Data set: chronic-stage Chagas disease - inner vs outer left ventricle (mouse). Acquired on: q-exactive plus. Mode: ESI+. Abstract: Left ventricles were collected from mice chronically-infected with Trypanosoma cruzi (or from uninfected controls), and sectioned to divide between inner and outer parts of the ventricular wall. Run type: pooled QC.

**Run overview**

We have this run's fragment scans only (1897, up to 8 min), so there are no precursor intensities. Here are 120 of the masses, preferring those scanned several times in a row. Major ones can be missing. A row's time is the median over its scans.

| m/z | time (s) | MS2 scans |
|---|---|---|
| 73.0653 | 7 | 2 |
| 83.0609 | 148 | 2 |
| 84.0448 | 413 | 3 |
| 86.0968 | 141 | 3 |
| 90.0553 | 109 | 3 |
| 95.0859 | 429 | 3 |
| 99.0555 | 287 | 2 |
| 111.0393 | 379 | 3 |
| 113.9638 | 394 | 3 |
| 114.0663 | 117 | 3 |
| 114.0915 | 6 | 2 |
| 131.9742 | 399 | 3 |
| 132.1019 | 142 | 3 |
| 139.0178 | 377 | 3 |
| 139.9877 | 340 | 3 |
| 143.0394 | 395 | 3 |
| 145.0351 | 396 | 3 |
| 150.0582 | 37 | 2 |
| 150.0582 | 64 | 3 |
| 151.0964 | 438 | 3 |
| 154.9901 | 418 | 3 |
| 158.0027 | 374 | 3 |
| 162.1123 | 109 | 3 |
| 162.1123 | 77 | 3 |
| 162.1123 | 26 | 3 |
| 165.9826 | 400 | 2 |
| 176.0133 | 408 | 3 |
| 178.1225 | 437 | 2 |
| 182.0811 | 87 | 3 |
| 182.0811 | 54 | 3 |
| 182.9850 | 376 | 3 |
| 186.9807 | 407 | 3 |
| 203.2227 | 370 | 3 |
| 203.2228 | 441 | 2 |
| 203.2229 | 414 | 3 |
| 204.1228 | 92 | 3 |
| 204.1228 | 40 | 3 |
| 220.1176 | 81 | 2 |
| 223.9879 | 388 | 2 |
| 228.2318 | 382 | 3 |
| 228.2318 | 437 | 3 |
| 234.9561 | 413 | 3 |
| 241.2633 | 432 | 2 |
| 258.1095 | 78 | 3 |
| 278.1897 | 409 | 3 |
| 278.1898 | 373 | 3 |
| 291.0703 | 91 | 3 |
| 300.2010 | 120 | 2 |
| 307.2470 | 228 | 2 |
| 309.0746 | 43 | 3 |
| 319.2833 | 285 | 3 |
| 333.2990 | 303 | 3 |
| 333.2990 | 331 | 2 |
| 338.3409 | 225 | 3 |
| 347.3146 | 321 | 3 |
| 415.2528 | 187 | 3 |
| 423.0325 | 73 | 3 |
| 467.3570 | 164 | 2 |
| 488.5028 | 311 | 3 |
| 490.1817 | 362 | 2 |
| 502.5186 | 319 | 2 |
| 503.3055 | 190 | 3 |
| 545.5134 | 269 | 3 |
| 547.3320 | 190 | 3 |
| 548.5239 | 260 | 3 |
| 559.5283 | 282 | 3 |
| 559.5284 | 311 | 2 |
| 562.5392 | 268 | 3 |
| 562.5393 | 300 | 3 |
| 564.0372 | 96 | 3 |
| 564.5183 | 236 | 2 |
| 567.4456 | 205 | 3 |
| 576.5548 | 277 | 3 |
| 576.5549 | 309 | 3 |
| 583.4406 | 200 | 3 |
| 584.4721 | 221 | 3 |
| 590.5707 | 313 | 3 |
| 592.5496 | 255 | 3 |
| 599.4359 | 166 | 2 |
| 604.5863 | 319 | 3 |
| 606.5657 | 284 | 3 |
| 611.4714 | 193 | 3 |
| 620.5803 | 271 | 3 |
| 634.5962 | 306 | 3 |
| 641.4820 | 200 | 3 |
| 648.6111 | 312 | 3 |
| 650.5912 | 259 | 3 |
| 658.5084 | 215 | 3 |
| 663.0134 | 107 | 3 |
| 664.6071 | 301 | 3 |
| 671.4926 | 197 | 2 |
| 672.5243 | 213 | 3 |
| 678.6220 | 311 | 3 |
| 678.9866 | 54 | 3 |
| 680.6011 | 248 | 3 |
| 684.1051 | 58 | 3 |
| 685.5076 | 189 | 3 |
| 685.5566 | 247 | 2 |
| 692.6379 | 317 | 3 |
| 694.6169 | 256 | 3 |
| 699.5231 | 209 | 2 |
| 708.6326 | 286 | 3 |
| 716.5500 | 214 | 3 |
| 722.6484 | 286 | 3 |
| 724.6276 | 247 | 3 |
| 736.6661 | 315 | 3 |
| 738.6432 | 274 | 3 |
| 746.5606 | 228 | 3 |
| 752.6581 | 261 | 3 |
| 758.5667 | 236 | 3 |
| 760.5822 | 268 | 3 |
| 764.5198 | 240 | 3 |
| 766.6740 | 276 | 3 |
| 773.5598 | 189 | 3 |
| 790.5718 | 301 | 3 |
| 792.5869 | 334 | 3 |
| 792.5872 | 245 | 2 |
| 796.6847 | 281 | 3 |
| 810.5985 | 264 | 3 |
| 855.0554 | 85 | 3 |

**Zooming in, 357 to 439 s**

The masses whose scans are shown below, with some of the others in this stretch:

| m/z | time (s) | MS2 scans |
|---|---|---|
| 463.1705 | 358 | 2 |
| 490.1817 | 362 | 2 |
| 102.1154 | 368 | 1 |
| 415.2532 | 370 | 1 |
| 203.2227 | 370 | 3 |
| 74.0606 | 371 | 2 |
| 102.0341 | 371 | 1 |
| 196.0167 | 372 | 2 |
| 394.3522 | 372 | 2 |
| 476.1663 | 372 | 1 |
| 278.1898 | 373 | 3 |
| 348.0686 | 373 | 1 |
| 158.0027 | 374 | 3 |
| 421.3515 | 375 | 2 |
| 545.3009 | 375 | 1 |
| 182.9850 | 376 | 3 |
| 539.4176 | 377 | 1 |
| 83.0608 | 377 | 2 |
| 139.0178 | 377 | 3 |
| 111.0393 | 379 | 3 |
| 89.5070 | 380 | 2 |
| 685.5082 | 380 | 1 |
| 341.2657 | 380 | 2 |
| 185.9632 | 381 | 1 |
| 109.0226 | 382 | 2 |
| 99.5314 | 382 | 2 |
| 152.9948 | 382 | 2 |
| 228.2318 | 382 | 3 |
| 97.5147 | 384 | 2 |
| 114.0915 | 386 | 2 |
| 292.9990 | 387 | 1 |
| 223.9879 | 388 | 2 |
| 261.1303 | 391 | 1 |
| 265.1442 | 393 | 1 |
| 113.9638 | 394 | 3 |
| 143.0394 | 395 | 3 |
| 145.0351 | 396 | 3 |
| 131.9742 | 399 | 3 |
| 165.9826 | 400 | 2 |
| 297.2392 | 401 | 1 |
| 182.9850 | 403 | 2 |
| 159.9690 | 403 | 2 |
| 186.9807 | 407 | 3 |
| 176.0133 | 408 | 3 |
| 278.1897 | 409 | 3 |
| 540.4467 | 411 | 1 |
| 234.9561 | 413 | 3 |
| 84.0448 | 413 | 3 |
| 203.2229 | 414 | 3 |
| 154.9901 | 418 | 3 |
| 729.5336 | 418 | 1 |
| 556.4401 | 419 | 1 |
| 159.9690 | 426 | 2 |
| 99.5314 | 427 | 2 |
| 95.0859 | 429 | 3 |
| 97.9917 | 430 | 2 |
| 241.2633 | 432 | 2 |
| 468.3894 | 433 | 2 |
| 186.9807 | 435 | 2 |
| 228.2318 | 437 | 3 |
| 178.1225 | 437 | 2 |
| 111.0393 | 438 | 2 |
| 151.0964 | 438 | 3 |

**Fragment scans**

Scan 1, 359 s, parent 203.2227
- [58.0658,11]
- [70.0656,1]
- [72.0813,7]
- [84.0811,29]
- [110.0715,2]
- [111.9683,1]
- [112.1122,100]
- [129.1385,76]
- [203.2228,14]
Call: C10H26N4, seen as [M+H]+. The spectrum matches Spermine, N(CCCN)CCCCNCCCN (MSI level 2). No standard was run, so an isomer is possible. Belongs to Organic nitrogen compounds > Organonitrogen compounds.
Peak assignments: 203.2228: C10H27N4+ (precursor) | 129.1385: C7H17N2+ | 84.0811: C5H10N+ | 72.0813: C4H10N+ | 70.0656: C4H8N+ | 58.0658: C3H8N+

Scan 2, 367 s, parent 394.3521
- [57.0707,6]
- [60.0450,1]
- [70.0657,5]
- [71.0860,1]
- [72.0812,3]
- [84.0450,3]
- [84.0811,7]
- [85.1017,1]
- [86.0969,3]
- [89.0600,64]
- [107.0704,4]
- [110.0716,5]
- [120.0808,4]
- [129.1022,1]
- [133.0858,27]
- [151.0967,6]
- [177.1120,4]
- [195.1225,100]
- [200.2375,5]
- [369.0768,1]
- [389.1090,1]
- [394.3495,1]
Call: C21H48NO5+; most likely C21H44O5 as [M+NH4]+. No structure assigned. Class: Organooxygen compounds.
Peak assignments: 394.3495: C21H48NO5+ (precursor) | 200.2375: C13H30N+ | 195.1225: C8H19O5+ | 151.0967: C6H15O4+ | 57.0707: C4H9+
Ranked candidates for C21H44O5 [M+NH4]+: 13% 2-[2-[2-(2-tridecoxyethoxy)ethoxy]ethoxy]ethanol, CCCCCCCCCCCCCOCCOCCOCCOCCO | 6% 2-[2-[2-(2-tridecan-7-yloxyethoxy)ethoxy]ethoxy]ethanol, CCCCCCC(CCCCCC)OCCOCCOCCOCCO | 4% CCCCCCCCCCCC(C)OCCOCCOCCOCCO (in silico) | 77% none of these

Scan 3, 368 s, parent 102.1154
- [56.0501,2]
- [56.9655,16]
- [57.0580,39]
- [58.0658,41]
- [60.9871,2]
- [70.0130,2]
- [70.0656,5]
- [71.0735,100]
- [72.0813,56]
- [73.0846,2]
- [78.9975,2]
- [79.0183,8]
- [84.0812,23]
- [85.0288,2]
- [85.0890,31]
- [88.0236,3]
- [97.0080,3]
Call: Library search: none. No confident formula. Mass differences fit NH3 to 85.0890, CH5N to 71.0735, C2H7N to 57.0580. Fragments with one fitting formula: 72.0813 C4H10N+, 58.0658 C3H8N+.

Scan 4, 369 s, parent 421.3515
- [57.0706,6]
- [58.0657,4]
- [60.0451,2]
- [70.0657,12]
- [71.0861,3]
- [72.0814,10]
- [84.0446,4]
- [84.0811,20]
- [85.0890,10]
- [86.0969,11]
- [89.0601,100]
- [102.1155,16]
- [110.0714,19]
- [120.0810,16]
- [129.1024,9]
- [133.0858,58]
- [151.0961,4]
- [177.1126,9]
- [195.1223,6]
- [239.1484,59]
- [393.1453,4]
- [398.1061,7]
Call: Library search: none. No confident formula. Fragments with one fitting formula: 129.1024 C6H13N2O+, 120.0810 C8H10N+, 110.0714 C5H8N3+, 89.0601 C4H9O2+, 86.0969 C5H12N+, 84.0811 C5H10N+, 72.0814 C4H10N+, 70.0657 C4H8N+, 57.0706 C4H9+. Possible markers: 120.0810 (phenylalanine immonium), 110.0714 (histidine immonium), 89.0601 (polyethylene glycol unit).

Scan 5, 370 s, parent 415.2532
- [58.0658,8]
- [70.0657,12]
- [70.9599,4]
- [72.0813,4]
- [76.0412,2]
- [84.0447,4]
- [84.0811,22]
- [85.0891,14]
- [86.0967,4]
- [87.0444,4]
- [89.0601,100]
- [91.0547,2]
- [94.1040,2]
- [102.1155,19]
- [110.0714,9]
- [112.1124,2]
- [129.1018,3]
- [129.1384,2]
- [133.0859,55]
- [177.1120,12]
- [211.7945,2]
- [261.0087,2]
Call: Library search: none. No confident formula. Fragments with one fitting formula: 110.0714 C5H8N3+, 89.0601 C4H9O2+, 84.0811 C5H10N+, 70.0657 C4H8N+, 58.0658 C3H8N+. Possible markers: 89.0601 (polyethylene glycol unit), 84.0811 (lysine or pipecolate immonium).

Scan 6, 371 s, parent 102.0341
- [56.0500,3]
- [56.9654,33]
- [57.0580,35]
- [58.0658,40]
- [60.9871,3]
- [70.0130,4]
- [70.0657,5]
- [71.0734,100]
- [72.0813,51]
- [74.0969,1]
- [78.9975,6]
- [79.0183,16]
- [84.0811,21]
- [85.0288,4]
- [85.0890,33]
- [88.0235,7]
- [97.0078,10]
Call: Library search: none. No confident formula.

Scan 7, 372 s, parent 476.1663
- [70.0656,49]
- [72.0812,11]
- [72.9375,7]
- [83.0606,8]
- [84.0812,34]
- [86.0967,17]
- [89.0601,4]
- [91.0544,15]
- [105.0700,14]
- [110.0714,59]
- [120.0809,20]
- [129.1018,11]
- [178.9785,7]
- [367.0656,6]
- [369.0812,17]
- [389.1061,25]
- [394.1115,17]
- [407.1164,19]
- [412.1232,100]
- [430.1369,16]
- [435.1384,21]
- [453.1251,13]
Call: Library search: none. No confident formula. Fragments with one fitting formula: 120.0809 C8H10N+, 110.0714 C5H8N3+, 105.0700 C8H9+, 91.0544 C7H7+, 86.0967 C5H12N+, 84.0812 C5H10N+, 83.0606 C4H7N2+, 72.0812 C4H10N+, 70.0656 C4H8N+. Possible markers: 120.0809 (phenylalanine immonium), 110.0714 (histidine immonium), 91.0544 (benzyl or tropylium).

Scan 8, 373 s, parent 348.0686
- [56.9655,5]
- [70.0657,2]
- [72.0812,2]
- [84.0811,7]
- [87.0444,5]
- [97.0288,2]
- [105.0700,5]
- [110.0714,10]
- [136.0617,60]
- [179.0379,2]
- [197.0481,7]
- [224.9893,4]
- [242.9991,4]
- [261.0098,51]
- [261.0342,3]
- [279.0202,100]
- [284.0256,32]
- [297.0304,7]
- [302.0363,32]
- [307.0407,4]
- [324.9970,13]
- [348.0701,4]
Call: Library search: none. No confident formula. Fragments with one fitting formula: 110.0714 C5H8N3+, 87.0444 C4H7O2+, 84.0811 C5H10N+.

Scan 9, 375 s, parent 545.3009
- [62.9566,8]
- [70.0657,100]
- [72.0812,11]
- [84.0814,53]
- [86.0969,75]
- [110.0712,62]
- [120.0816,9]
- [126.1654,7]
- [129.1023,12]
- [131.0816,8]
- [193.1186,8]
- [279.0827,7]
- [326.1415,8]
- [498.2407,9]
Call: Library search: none. No confident formula. Fragments with one fitting formula: 131.0816 C5H11N2O2+, 129.1023 C6H13N2O+, 120.0816 C8H10N+, 110.0712 C5H8N3+, 86.0969 C5H12N+, 84.0814 C5H10N+, 72.0812 C4H10N+, 70.0657 C4H8N+. Possible markers: 110.0712 (histidine immonium), 86.0969 (leucine or isoleucine immonium), 84.0814 (lysine or pipecolate immonium).

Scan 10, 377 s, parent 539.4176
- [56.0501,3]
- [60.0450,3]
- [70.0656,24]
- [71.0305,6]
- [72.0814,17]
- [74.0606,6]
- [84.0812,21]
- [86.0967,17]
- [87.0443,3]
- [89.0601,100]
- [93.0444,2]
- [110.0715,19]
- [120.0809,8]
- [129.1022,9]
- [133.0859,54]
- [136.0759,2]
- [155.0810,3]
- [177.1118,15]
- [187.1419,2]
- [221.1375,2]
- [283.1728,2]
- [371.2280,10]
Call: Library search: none. Ranked ion formulas (unconfirmed): C27H60N2O6P+ 0.17. Fragments with one fitting formula: 120.0809 C8H10N+, 89.0601 C4H9O2+, 86.0967 C5H12N+, 84.0812 C5H10N+, 74.0606 C3H8NO+, 72.0814 C4H10N+, 70.0656 C4H8N+. Possible markers: 89.0601 (polyethylene glycol unit), 86.0967 (leucine or isoleucine immonium), 84.0812 (lysine or pipecolate immonium).

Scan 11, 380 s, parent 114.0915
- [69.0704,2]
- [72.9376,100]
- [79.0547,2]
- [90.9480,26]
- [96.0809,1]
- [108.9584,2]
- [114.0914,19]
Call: Tentative composition C6H12NO+. Some main peaks are unassigned, so the spectrum may be mixed.

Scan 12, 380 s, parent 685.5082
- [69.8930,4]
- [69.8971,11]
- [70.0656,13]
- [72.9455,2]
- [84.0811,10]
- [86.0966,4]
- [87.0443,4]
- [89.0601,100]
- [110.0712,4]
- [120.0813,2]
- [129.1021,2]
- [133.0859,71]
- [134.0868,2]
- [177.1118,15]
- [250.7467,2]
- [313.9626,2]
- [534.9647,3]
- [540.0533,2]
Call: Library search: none. Ranked ion formulas (unconfirmed): C36H69N4O8+ 0.10. Fragments with one fitting formula: 89.0601 C4H9O2+, 84.0811 C5H10N+, 70.0656 C4H8N+. Possible markers: 89.0601 (polyethylene glycol unit).

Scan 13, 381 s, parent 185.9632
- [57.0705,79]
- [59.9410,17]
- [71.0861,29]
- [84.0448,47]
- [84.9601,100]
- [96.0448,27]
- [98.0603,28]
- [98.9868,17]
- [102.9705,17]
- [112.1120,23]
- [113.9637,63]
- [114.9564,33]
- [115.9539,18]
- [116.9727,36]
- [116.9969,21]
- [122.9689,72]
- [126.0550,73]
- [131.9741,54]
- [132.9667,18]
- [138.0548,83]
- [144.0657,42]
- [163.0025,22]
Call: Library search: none. No confident formula.

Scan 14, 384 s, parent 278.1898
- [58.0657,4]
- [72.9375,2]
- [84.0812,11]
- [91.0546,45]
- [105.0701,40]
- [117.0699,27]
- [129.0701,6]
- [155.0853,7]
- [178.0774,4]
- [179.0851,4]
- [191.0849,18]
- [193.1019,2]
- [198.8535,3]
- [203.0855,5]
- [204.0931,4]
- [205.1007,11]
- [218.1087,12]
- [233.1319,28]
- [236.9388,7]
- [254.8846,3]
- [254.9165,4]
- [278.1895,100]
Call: C20H23N, seen as [M+H]+. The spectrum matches Amitriptyline, CN(C)CCC=C1c2ccccc2CCc2ccccc21 (MSI level 2). A positional isomer or stereoisomer could give the same spectrum. Class: Benzenoids > Dibenzocycloheptenes.
Peak assignments: 278.1895: C20H24N+ (precursor) | 233.1319: C18H17+ | 218.1087: C17H14+• | 205.1007: C16H13+ | 193.1019: C15H13+ | 191.0849: C15H11+ | 179.0851: C14H11+ | 155.0853: C12H11+ | 129.0701: C10H9+ | 117.0699: C9H9+ | 105.0701: C8H9+ | 91.0546: C7H7+ benzyl/tropylium | 84.0812: C5H10N+ | 58.0657: C3H8N+ dimethyliminium

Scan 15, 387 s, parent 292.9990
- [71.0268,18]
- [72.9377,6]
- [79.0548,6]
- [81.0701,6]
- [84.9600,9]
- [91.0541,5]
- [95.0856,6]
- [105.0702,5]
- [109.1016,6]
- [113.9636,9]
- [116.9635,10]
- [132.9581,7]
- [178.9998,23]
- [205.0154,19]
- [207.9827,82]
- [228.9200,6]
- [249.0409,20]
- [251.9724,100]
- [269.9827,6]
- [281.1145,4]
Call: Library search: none. No confident formula. Fragments with one fitting formula: 81.0701 C6H9+, 79.0548 C6H7+.

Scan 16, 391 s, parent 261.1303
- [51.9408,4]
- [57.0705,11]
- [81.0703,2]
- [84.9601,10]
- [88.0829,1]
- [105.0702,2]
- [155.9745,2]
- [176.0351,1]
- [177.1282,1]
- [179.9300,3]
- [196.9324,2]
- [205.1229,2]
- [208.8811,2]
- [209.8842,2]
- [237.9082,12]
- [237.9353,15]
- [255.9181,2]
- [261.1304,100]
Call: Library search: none. No confident formula. Fragments with one fitting formula: 105.0702 C8H9+, 81.0703 C6H9+, 57.0705 C4H9+.

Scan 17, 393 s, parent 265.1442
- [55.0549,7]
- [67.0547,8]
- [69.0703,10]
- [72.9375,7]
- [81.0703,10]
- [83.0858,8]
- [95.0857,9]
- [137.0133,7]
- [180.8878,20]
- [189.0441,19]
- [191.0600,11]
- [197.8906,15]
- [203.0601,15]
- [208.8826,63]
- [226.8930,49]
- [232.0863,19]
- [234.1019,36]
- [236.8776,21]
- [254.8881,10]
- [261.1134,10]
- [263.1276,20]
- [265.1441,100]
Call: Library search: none. No confident formula. Mass differences fit CH5N to 234.1019. Fragments with one fitting formula: 95.0857 C7H11+, 83.0858 C6H11+, 81.0703 C6H9+, 69.0703 C5H9+, 67.0547 C5H7+, 55.0549 C4H7+.

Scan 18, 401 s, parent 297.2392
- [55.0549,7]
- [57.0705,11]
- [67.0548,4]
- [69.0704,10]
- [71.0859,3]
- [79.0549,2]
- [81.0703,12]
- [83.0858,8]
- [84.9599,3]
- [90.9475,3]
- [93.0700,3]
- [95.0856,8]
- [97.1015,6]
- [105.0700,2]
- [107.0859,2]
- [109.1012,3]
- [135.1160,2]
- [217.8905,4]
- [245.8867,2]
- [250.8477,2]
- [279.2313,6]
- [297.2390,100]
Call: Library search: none. Ranked ion formulas (unconfirmed): C16H34NaO3+ 0.21. Fragments with one fitting formula: 97.1015 C7H13+, 95.0856 C7H11+, 93.0700 C7H9+, 83.0858 C6H11+, 81.0703 C6H9+, 79.0549 C6H7+, 71.0859 C5H11+, 69.0704 C5H9+, 67.0548 C5H7+, 57.0705 C4H9+, 55.0549 C4H7+.

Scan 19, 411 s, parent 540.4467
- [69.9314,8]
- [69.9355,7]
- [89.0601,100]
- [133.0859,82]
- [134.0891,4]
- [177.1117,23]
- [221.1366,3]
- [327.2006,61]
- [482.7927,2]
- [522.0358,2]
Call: [M+NH4]+ of C28H58O8; a weak lead is CCCCCCCCCCCCCCOCCOCCOCCOCCOCCOCCOCCO or something close to it. Class: Organooxygen compounds.
Peak assignments: 327.2006: C14H31O8+

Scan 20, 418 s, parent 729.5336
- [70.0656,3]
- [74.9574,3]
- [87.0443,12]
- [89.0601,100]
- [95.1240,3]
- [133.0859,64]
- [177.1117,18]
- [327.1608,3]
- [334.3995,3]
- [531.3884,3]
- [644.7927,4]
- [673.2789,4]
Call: C37H77O13+; most likely C37H76O13 as [M+H]+. No structure assigned.
Peak assignments: 89.0601: C4H9O2+ | 87.0443: C4H7O2+
Ranked candidates for C37H76O13 [M+H]+: 23% CCCCCCCCCCCCCOCCOCCOCCOCCOCCOCCOCCOCCOCCOCCOCCOCCO | 77% none of these

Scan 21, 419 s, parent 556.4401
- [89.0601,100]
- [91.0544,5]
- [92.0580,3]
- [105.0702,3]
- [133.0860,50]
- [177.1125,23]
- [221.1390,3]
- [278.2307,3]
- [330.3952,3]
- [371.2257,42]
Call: [M+NH4]+ of C28H58O9; probably Octaethylene glycol monododecyl ether, CCCCCCCCCCCCOCCOCCOCCOCCOCCOCCOCCOCCO or a near isomer.
Peak assignments: 91.0544: C7H7+ | 89.0601: C4H9O2+

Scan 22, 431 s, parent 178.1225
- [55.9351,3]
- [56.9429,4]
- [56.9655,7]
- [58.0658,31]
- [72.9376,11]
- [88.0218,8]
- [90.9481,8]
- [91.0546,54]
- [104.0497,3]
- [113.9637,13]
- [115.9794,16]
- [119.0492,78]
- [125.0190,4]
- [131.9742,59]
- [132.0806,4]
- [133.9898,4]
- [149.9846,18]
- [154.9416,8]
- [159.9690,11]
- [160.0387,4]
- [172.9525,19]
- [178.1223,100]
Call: Composition C11H16NO+; not identified further.

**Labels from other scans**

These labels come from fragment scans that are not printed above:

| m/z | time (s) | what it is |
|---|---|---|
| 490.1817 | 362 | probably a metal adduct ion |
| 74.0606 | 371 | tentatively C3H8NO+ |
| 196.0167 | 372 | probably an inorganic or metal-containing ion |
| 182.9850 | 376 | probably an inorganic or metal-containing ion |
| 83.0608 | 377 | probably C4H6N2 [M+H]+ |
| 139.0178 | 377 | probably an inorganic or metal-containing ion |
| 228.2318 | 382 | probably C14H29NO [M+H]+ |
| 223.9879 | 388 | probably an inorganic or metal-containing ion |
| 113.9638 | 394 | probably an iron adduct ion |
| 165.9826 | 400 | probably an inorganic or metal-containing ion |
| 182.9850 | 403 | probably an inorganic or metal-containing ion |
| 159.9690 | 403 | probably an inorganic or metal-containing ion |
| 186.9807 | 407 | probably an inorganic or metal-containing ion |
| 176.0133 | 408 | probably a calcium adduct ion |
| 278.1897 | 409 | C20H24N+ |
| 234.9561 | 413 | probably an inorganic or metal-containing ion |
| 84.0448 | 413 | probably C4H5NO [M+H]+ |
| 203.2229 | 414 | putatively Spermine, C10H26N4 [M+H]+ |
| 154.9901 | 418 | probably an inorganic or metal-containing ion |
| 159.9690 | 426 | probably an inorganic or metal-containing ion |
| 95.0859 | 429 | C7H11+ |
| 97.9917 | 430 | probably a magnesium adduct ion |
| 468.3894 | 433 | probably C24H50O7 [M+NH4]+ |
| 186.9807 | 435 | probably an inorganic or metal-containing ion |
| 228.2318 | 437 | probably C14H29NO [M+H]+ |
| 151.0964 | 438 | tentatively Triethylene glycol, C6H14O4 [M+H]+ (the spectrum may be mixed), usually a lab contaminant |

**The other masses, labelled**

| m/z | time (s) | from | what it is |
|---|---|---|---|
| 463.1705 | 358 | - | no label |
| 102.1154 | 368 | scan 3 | no label |
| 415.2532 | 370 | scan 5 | no label |
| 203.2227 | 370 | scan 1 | putatively Spermine, C10H26N4 [M+H]+ |
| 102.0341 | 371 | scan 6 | no label |
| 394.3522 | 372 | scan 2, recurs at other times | probably C21H44O5 [M+NH4]+ (perhaps background, or a peak's tail) |
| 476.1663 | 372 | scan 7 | no label |
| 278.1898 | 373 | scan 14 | putatively Amitriptyline, C20H23N [M+H]+ |
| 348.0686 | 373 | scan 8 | no label |
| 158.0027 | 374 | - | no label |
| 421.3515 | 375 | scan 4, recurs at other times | no label (perhaps background, or a peak's tail) |
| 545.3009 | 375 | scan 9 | no label |
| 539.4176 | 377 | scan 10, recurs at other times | no label (perhaps background, or a peak's tail) |
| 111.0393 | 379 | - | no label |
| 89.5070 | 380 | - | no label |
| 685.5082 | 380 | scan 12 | no label |
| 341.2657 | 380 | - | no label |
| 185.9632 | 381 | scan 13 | no label |
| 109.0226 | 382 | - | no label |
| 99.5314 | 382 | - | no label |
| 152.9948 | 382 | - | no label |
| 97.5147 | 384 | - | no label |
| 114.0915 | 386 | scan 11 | tentatively C6H12NO+ (the spectrum may be mixed) |
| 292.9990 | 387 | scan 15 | no label |
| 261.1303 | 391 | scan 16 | no label |
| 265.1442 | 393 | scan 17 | no label |
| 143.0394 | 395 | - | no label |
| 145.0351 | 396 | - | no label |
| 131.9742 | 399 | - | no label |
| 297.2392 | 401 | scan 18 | no label |
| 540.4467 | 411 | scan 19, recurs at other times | tentatively CCCCCCCCCCCCCCOCCOCCOCCOCCOCCOCCOCCO or an isomer, C28H58O8 [M+NH4]+, usually a lab contaminant (perhaps background, or a peak's tail) |
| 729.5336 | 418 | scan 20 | probably C37H76O13 [M+H]+ |
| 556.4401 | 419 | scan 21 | likely Octaethylene glycol monododecyl ether or an isomer, C28H58O9 [M+NH4]+, usually a lab contaminant |
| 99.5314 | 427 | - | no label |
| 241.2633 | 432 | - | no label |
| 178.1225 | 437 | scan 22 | probably C11H16NO+ |
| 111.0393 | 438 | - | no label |